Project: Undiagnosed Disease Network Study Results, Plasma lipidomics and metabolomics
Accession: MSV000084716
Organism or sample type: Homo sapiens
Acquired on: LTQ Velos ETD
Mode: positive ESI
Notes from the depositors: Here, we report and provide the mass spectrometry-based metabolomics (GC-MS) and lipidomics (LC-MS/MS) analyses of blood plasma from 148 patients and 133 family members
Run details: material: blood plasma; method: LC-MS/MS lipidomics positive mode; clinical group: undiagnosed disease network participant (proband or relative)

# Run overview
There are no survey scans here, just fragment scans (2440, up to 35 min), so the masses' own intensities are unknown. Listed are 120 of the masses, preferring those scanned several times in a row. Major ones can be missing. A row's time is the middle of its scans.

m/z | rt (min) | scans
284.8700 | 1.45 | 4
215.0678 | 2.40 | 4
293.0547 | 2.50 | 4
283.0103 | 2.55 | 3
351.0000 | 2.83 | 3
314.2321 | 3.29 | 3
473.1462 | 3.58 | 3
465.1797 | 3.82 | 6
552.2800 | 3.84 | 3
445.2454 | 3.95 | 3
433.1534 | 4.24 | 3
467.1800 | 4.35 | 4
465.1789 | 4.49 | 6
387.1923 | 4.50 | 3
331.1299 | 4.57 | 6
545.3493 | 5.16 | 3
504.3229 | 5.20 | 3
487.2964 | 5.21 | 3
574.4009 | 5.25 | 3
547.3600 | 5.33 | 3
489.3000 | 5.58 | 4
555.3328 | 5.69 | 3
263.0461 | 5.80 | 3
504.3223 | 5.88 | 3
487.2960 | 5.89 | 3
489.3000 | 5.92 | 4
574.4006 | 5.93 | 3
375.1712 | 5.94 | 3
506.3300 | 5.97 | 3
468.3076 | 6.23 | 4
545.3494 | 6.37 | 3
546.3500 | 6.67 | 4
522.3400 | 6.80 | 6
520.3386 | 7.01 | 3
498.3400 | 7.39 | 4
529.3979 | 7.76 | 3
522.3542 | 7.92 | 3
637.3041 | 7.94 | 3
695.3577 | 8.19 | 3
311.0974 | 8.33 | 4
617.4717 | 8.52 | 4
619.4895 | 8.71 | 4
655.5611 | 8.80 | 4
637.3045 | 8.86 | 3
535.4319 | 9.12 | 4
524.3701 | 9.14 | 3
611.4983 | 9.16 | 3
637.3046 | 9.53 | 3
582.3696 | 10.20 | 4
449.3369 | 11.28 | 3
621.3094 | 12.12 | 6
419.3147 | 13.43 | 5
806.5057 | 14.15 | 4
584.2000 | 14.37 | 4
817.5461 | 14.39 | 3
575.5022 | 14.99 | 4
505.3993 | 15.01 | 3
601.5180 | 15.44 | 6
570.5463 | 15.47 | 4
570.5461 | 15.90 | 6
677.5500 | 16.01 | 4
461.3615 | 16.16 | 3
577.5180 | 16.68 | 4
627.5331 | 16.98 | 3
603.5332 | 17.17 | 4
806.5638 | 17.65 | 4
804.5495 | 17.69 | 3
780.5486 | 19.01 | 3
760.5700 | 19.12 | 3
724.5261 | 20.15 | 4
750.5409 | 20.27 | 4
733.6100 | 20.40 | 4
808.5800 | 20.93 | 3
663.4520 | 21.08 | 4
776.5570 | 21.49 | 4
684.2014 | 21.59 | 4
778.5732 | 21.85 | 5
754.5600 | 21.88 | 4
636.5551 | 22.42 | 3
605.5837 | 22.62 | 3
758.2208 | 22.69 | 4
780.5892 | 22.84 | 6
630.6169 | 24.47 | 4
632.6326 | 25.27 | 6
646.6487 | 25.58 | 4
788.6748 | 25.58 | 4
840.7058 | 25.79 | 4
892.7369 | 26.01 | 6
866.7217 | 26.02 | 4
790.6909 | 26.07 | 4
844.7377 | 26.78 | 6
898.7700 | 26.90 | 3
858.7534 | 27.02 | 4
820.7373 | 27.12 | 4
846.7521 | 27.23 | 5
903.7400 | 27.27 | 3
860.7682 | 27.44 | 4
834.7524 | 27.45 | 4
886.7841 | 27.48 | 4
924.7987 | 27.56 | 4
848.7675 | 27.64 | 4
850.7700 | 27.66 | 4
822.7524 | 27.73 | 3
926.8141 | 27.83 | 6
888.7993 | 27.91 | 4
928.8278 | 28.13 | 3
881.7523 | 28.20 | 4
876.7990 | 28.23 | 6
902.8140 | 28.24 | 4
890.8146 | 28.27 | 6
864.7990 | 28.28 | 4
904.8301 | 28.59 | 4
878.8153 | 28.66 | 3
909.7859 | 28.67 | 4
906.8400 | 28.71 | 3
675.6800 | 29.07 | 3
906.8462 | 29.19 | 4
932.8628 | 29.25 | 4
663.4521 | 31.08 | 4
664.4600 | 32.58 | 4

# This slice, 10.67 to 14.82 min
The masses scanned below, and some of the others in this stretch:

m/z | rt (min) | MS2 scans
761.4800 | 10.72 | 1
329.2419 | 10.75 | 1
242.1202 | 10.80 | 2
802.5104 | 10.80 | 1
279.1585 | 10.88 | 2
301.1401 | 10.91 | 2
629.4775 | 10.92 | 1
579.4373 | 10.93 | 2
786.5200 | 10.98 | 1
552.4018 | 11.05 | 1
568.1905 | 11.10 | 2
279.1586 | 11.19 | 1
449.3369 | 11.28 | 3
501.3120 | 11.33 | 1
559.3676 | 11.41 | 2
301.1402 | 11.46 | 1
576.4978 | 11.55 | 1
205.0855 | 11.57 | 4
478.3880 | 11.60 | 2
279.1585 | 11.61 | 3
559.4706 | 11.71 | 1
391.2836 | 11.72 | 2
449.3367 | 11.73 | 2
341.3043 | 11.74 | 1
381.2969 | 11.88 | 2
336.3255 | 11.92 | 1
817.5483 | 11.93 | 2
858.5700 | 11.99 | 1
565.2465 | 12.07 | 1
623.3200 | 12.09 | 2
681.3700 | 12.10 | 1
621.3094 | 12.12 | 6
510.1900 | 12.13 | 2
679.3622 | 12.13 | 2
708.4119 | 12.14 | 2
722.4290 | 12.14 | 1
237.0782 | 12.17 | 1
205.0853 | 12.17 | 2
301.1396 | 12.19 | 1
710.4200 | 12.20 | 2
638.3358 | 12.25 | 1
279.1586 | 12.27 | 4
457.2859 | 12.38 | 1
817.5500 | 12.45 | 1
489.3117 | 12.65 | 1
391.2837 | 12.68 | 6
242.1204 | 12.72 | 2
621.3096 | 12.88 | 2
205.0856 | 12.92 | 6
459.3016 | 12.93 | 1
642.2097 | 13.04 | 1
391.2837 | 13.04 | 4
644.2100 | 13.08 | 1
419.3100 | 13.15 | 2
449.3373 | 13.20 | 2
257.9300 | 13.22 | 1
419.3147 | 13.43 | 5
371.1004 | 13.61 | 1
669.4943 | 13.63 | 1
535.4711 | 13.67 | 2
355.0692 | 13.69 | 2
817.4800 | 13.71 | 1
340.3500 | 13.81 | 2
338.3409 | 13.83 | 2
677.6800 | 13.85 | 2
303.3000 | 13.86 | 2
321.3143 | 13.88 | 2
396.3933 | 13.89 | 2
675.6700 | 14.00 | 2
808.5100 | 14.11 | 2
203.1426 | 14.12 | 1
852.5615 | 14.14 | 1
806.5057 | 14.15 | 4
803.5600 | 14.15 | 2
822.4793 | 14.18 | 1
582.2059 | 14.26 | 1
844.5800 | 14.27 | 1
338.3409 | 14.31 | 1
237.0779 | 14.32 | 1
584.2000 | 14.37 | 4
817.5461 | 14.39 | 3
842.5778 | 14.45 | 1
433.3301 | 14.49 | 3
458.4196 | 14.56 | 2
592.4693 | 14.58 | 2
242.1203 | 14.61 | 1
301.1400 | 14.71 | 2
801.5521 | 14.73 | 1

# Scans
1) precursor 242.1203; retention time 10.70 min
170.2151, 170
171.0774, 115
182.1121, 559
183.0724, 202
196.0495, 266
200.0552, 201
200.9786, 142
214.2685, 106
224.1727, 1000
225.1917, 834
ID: Best ion formula, uncertain: C12H20NO2S+. This scan alone may not settle the call. Some main peaks are unassigned, so the spectrum may be mixed.

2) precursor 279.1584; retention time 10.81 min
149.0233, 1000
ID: [M+H]+ of C16H22O4; a weak lead is Dibutyl phthalate, CCCCOC(=O)c1ccccc1C(=O)OCCCC or something close to it. Class: Benzene and substituted derivatives.
Peaks: m/z 149.0233 C8H5O3+

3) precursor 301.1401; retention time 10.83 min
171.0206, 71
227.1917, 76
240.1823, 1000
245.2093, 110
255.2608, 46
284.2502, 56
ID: Best ion formula, uncertain: C16H22NaO4+. This scan alone may not settle the call.

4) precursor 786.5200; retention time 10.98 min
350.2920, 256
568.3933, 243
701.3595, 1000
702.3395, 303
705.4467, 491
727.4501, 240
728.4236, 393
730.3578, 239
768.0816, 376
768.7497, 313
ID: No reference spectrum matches. No formula scored well. Neutral losses: C3H9N to 727.4501.

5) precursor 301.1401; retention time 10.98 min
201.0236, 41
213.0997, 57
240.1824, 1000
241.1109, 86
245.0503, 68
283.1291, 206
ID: Best ion formula, uncertain: C16H22NaO4+. This scan alone may not settle the call.

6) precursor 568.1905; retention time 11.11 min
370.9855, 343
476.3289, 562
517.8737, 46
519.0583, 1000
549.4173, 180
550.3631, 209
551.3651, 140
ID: Reads as siloxane background ion. This scan alone may not settle the call.

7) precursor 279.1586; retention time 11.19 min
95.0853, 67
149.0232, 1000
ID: [M+H]+ of C16H22O4; a weak lead is Dibutyl phthalate, CCCCOC(=O)c1ccccc1C(=O)OCCCC or something close to it. Class: Benzene and substituted derivatives.
Peaks: m/z 95.0853 C7H11+; m/z 149.0232 C8H5O3+

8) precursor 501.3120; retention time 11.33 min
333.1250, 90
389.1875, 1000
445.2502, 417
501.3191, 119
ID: Likely formula C30H45O4P ([M+H]+, ion C30H46O4P+).
Possible structures for C30H45O4P [M+H]+ (probability): CC1c2cc(C(C)(C)C)cc(C(C)(C)C)c2OP(=O)(O)Oc2c1cc(C(C)(C)C)cc2C(C)(C)C 0.22; Cc1c(C(C)(C)C)cc(C(C)(C)C)c2c1-c1c(C)c(C(C)(C)C)cc(C(C)(C)C)c1OP(=O)(O)O2 0.06; CC(C)(C)c1cc2c(c(C(C)(C)C)c1)OP(=O)(O)Oc1c(cc(C(C)(C)C)cc1C(C)(C)C)CC2 0.04; other 0.68
Peaks: m/z 333.1250 C18H22O4P+; m/z 389.1875 C22H30O4P+; m/z 445.2502 C26H38O4P+

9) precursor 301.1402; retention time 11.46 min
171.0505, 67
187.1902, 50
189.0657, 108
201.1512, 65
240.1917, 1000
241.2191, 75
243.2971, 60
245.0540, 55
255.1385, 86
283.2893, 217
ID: Composition C16H22NaO4+; not identified further. This ion alone may not settle the call.

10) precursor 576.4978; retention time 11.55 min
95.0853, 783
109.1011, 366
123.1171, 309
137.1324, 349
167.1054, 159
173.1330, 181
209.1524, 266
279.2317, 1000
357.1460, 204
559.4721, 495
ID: Likely formula C36H62O4 ([M+NH4]+, ion C36H66NO4+).
Possible structures for C36H62O4 [M+NH4]+ (probability): FAHFA 18:2/18:2, CCCCCC=CCC=CCCCCCCCC(=O)OC(C=CCC=CCCCCC)CCCCCCC(=O)O 0.07; CCCCCC=CCC=CCCCCCCCC(=O)OC(C=CC=CCCCCCCCC(=O)O)CCCCC 0.06; CCCCCC=CCC=CCCCCCCCC(=O)OC(CC=CCC=CCCCCCCCC(=O)O)CCC 0.06; CCCCCC=CCC=CCCCCCCCC(=O)OC(CCCCCCC=CCC=CCCCCC)C(=O)O 0.05; CCC=CCC=CCC=CCCCCCCCC(=O)OC(CC=CCCCCCCCC(=O)O)CCCCCC (in silico) 0.03; other 0.73
Peaks: m/z 95.0853 C7H11+; m/z 109.1011 C8H13+; m/z 123.1171 C9H15+; m/z 137.1324 C10H17+; m/z 173.1330 C13H17+; m/z 279.2317 C18H31O2+; m/z 559.4721 C36H63O4+

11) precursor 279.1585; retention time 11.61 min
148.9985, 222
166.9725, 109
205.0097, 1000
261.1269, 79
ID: Composition C16H23O4+; not identified further. This scan alone may not settle the call. Some main peaks are unassigned, so the spectrum may be mixed.

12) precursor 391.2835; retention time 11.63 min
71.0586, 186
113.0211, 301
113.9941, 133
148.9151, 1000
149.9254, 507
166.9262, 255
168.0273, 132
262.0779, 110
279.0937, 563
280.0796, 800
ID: Best ion formula, uncertain: C24H39O4+. This scan alone may not settle the call. Some main peaks are unassigned, so the spectrum may be mixed.

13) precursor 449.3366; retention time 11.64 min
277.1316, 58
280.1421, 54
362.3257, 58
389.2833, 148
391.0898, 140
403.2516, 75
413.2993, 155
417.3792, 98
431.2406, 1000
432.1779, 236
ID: Best ion formula, uncertain: C26H45N2O4+. This scan alone may not settle the call. Some main peaks are unassigned, so the spectrum may be mixed.

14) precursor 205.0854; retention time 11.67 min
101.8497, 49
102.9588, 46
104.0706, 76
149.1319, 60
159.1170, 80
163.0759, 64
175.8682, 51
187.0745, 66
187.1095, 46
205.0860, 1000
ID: Best ion formula, uncertain: C12H13O3+.

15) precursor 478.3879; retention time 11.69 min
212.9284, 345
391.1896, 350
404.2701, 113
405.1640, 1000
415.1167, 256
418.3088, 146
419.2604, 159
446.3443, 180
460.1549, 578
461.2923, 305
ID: Best ion formula, uncertain: C29H52NO4+. Some main peaks are unassigned, so the spectrum may be mixed.

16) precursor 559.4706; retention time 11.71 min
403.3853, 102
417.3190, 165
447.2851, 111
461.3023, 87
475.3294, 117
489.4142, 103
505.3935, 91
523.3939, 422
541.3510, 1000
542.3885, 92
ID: Best ion formula, uncertain: C36H63O4+. This scan alone may not settle the call. Some main peaks are unassigned, so the spectrum may be mixed.

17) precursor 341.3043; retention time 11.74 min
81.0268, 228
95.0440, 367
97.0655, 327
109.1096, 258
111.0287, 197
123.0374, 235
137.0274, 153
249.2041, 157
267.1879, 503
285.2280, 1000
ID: Composition C21H41O3+; not identified further. This scan alone may not settle the call. Some main peaks are unassigned, so the spectrum may be mixed.

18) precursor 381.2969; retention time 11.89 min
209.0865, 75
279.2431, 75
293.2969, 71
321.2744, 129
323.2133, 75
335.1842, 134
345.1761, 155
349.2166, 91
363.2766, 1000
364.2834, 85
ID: Best ion formula, uncertain: C21H42NaO4+. This scan alone may not settle the call. Some main peaks are unassigned, so the spectrum may be mixed.

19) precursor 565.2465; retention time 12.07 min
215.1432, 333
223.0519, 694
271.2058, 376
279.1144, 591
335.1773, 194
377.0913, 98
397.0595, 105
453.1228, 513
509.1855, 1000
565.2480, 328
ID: Best ion formula, uncertain: C29H43O7P2+.
Peaks: m/z 215.1432 C15H19O+; m/z 223.0519 C11H12O3P+; m/z 271.2058 C19H27O+; m/z 279.1144 C15H20O3P+; m/z 335.1773 C19H28O3P+; m/z 377.0913 C15H23O7P2+; m/z 397.0595 C17H19O7P2+; m/z 453.1228 C21H27O7P2+; m/z 509.1855 C25H35O7P2+; m/z 565.2480 precursor

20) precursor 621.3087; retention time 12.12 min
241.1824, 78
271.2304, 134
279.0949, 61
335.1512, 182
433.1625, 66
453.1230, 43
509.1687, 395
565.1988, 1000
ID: Composition C33H51O7P2+; not identified further. This scan alone may not settle the call. Some main peaks are unassigned, so the spectrum may be mixed.

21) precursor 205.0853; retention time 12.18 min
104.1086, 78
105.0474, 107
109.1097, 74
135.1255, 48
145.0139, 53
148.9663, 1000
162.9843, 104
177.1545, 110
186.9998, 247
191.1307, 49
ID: Best ion formula, uncertain: C12H13O3+. This scan alone may not settle the call. Some main peaks are unassigned, so the spectrum may be mixed.

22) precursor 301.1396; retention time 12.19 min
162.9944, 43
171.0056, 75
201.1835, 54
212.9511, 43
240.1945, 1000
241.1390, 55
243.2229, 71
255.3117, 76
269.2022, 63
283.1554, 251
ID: Best ion formula, uncertain: C16H22NaO4+. This scan alone may not settle the call.

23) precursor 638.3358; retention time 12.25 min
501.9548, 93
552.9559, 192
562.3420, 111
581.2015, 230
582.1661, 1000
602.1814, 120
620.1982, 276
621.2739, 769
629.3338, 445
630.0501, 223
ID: Best ion formula, uncertain: C33H54NO7P2+. This ion alone may not settle the call. Some main peaks are unassigned, so the spectrum may be mixed.

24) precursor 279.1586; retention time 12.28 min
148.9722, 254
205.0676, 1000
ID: Best ion formula, uncertain: C16H23O4+. Some main peaks are unassigned, so the spectrum may be mixed.

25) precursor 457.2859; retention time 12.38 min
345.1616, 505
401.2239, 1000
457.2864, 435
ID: Likely formula C28H41O3P ([M+H]+, ion C28H42O3P+).
Possible structures for C28H41O3P [M+H]+ (probability): CC(C)(C)c1cc(C(C)(C)C)c2op(O)oc3c(C(C)(C)C)cc(C(C)(C)C)cc3c2c1 0.27; other 0.73
Peaks: m/z 345.1616 C20H26O3P+; m/z 401.2239 C24H34O3P+; m/z 457.2864 precursor

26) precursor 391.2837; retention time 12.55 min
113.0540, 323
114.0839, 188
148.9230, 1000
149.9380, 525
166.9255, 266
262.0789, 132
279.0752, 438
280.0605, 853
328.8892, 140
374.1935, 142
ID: Best ion formula, uncertain: C24H39O4+. This scan alone may not settle the call. Some main peaks are unassigned, so the spectrum may be mixed.

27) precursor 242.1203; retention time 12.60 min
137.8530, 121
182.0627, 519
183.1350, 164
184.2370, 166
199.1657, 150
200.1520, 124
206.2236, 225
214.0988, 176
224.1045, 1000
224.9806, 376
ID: Best ion formula, uncertain: C12H20NO2S+. This scan alone may not settle the call. Some main peaks are unassigned, so the spectrum may be mixed.

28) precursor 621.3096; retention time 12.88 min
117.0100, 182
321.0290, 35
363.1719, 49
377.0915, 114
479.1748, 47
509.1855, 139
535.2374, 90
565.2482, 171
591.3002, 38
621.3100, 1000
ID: Likely formula C33H50O7P2 ([M+H]+, ion C33H51O7P2+). This scan alone may not settle the call.
Possible structures for C33H50O7P2 [M+H]+ (probability): CC(C)(C)c1ccc(OP2OCC3(CO2)COP(=O)(Oc2ccc(C(C)(C)C)cc2C(C)(C)C)OC3)c(C(C)(C)C)c1 0.29; CC(C)(C)c1ccc(OP2(=O)OCC3(CO2)COP(=O)(c2ccc(C(C)(C)C)cc2C(C)(C)C)OC3)c(C(C)(C)C)c1 (in silico) 0.03; other 0.68
Peaks: m/z 321.0290 C11H15O7P2+; m/z 363.1719 C20H28O4P+; m/z 377.0915 C15H23O7P2+; m/z 479.1748 C24H33O6P2+; m/z 509.1855 C25H35O7P2+; m/z 535.2374 C28H41O6P2+; m/z 565.2482 C29H43O7P2+; m/z 591.3002 C32H49O6P2+; m/z 621.3100 precursor

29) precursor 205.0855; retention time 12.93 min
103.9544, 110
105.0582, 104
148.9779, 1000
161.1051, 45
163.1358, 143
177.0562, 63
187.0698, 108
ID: Best ion formula, uncertain: C12H13O3+. This scan alone may not settle the call. Some main peaks are unassigned, so the spectrum may be mixed.

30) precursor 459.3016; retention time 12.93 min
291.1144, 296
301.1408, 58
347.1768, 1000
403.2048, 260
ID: Likely formula C28H43O3P ([M+H]+, ion C28H44O3P+). Class: Benzene and substituted derivatives.
Possible structures for C28H43O3P [M+H]+ (probability): bis(2,4-ditert-butylphenyl) hydrogen phosphite, CC(C)(C)c1ccc(OP(O)Oc2ccc(C(C)(C)C)cc2C(C)(C)C)c(C(C)(C)C)c1 0.24; CC(C)(C)CC(C)(C)c1ccc(OP(O)Oc2ccc(C(C)(C)CC(C)(C)C)cc2)cc1 0.05; bis(3,4-ditert-butylphenyl) hydrogen phosphite, CC(C)(C)c1ccc(OP(O)Oc2ccc(C(C)(C)C)c(C(C)(C)C)c2)cc1C(C)(C)C 0.05; bis(4-tert-butylphenyl) 2-ethylhexyl phosphite, CCCCC(CC)COP(Oc1ccc(C(C)(C)C)cc1)Oc1ccc(C(C)(C)C)cc1 0.04; bis(2,6-ditert-butylphenyl) hydrogen phosphite, CC(C)(C)c1cccc(C(C)(C)C)c1OP(O)Oc1c(C(C)(C)C)cccc1C(C)(C)C 0.04; other 0.58
Peaks: m/z 291.1144 C16H20O3P+; m/z 347.1768 C20H28O3P+

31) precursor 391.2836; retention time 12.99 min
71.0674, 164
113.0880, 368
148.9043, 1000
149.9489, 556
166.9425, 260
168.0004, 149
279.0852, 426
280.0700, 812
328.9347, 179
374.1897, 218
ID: Composition C24H39O4+; not identified further. This scan alone may not settle the call. Some main peaks are unassigned, so the spectrum may be mixed.

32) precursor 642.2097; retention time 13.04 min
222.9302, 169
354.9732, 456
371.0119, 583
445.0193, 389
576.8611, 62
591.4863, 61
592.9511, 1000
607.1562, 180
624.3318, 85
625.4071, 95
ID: Reads as siloxane background ion. This scan alone may not settle the call.

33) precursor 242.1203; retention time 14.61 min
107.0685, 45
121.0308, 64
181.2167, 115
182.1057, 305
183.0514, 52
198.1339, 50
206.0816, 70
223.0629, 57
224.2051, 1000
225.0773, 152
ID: Best ion formula, uncertain: C12H20NO2S+. This scan alone may not settle the call. Some main peaks are unassigned, so the spectrum may be mixed.

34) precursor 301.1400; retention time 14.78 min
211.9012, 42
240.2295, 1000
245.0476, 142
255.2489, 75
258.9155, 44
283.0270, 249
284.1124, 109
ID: Best ion formula, uncertain: C16H22NaO4+. This scan alone may not settle the call.

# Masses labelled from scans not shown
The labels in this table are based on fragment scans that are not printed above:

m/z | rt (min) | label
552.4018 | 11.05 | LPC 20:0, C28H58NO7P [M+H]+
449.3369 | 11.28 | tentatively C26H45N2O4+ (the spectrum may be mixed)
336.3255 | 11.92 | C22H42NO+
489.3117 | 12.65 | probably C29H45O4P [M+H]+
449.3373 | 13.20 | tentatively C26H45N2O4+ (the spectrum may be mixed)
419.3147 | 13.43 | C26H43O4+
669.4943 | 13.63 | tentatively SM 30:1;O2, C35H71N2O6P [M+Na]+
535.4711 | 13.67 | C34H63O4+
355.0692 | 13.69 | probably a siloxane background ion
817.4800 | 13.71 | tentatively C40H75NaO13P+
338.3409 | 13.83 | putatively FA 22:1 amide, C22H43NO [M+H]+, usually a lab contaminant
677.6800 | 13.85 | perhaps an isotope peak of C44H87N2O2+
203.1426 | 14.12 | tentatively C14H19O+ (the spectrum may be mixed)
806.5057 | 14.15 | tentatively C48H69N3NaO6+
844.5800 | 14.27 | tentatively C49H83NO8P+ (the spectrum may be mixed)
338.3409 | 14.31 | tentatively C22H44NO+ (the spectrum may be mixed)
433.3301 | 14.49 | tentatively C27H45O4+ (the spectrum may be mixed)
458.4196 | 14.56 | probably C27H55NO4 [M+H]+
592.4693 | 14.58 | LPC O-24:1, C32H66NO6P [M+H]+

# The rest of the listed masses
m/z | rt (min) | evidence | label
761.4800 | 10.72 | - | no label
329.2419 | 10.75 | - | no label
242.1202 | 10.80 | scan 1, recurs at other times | tentatively C12H20NO2S+ (the spectrum may be mixed) (perhaps background, or a peak's tail)
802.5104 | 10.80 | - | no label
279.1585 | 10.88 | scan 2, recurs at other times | tentatively Dibutyl phthalate or an isomer, C16H22O4 [M+H]+, usually a lab contaminant (perhaps background, or a peak's tail)
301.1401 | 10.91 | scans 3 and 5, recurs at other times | tentatively C16H22NaO4+ (perhaps background, or a peak's tail)
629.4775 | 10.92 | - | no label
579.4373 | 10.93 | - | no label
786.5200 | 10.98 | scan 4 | no label
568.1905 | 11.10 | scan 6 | probably a siloxane background ion
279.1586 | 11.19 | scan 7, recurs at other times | tentatively Dibutyl phthalate or an isomer, C16H22O4 [M+H]+, usually a lab contaminant (perhaps background, or a peak's tail)
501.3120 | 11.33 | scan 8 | probably C30H45O4P [M+H]+
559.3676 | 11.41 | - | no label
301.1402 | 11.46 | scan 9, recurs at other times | probably C16H22NaO4+ (perhaps background, or a peak's tail)
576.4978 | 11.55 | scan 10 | probably C36H62O4 [M+NH4]+
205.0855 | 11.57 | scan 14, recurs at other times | tentatively C12H13O3+ (perhaps background, or a peak's tail)
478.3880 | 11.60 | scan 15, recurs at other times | tentatively C29H52NO4+ (the spectrum may be mixed) (perhaps background, or a peak's tail)
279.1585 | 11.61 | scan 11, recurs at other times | probably C16H23O4+ (the spectrum may be mixed) (perhaps background, or a peak's tail)
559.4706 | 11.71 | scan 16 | tentatively C36H63O4+ (the spectrum may be mixed)
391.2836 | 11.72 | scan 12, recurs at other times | tentatively C24H39O4+ (the spectrum may be mixed) (perhaps background, or a peak's tail)
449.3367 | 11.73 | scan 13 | tentatively C26H45N2O4+ (the spectrum may be mixed)
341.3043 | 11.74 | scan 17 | probably C21H41O3+ (the spectrum may be mixed)
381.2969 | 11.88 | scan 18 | tentatively C21H42NaO4+ (the spectrum may be mixed)
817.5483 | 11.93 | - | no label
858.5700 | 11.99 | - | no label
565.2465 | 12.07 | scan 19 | tentatively C29H43O7P2+
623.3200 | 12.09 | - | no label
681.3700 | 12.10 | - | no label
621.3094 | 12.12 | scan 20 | probably C33H51O7P2+ (the spectrum may be mixed)
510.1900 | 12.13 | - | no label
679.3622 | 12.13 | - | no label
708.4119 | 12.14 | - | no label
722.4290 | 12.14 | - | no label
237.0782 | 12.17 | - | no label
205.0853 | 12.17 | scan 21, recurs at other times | tentatively C12H13O3+ (the spectrum may be mixed) (perhaps background, or a peak's tail)
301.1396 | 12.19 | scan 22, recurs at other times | tentatively C16H22NaO4+ (perhaps background, or a peak's tail)
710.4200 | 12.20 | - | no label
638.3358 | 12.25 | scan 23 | tentatively C33H54NO7P2+ (the spectrum may be mixed)
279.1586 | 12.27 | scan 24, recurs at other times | tentatively C16H23O4+ (the spectrum may be mixed) (perhaps background, or a peak's tail)
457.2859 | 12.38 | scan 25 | probably C28H41O3P [M+H]+
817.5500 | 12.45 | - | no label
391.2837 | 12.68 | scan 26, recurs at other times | tentatively C24H39O4+ (the spectrum may be mixed) (perhaps background, or a peak's tail)
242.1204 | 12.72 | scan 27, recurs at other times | tentatively C12H20NO2S+ (the spectrum may be mixed) (perhaps background, or a peak's tail)
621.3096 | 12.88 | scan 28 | probably C33H50O7P2 [M+H]+
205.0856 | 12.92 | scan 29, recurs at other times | tentatively C12H13O3+ (the spectrum may be mixed) (perhaps background, or a peak's tail)
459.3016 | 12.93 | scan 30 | probably C28H43O3P [M+H]+
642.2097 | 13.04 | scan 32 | probably a siloxane background ion
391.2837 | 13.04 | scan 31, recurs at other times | probably C24H39O4+ (the spectrum may be mixed) (perhaps background, or a peak's tail)
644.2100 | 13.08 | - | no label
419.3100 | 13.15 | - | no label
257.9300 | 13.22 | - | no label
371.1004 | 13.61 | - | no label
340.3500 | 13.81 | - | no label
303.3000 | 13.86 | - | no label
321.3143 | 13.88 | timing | probably [M+H-NH3]+ of the molecule that gives 338.3409 (putatively FA 22:1 amide), usually a lab contaminant
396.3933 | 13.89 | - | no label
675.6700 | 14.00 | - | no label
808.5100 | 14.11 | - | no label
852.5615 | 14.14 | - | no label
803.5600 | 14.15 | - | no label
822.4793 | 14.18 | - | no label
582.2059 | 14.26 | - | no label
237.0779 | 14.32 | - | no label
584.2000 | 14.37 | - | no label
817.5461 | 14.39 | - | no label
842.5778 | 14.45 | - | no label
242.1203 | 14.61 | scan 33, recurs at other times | tentatively C12H20NO2S+ (the spectrum may be mixed) (perhaps background, or a peak's tail)
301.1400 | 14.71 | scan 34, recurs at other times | tentatively C16H22NaO4+ (perhaps background, or a peak's tail)
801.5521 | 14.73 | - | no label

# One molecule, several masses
- At 13.83 min, 2 masses probably come from one molecule, putatively FA 22:1 amide (C22H43NO), usually a lab contaminant: 338.3409 [M+H]+ and 321.3143 [M+H-NH3]+.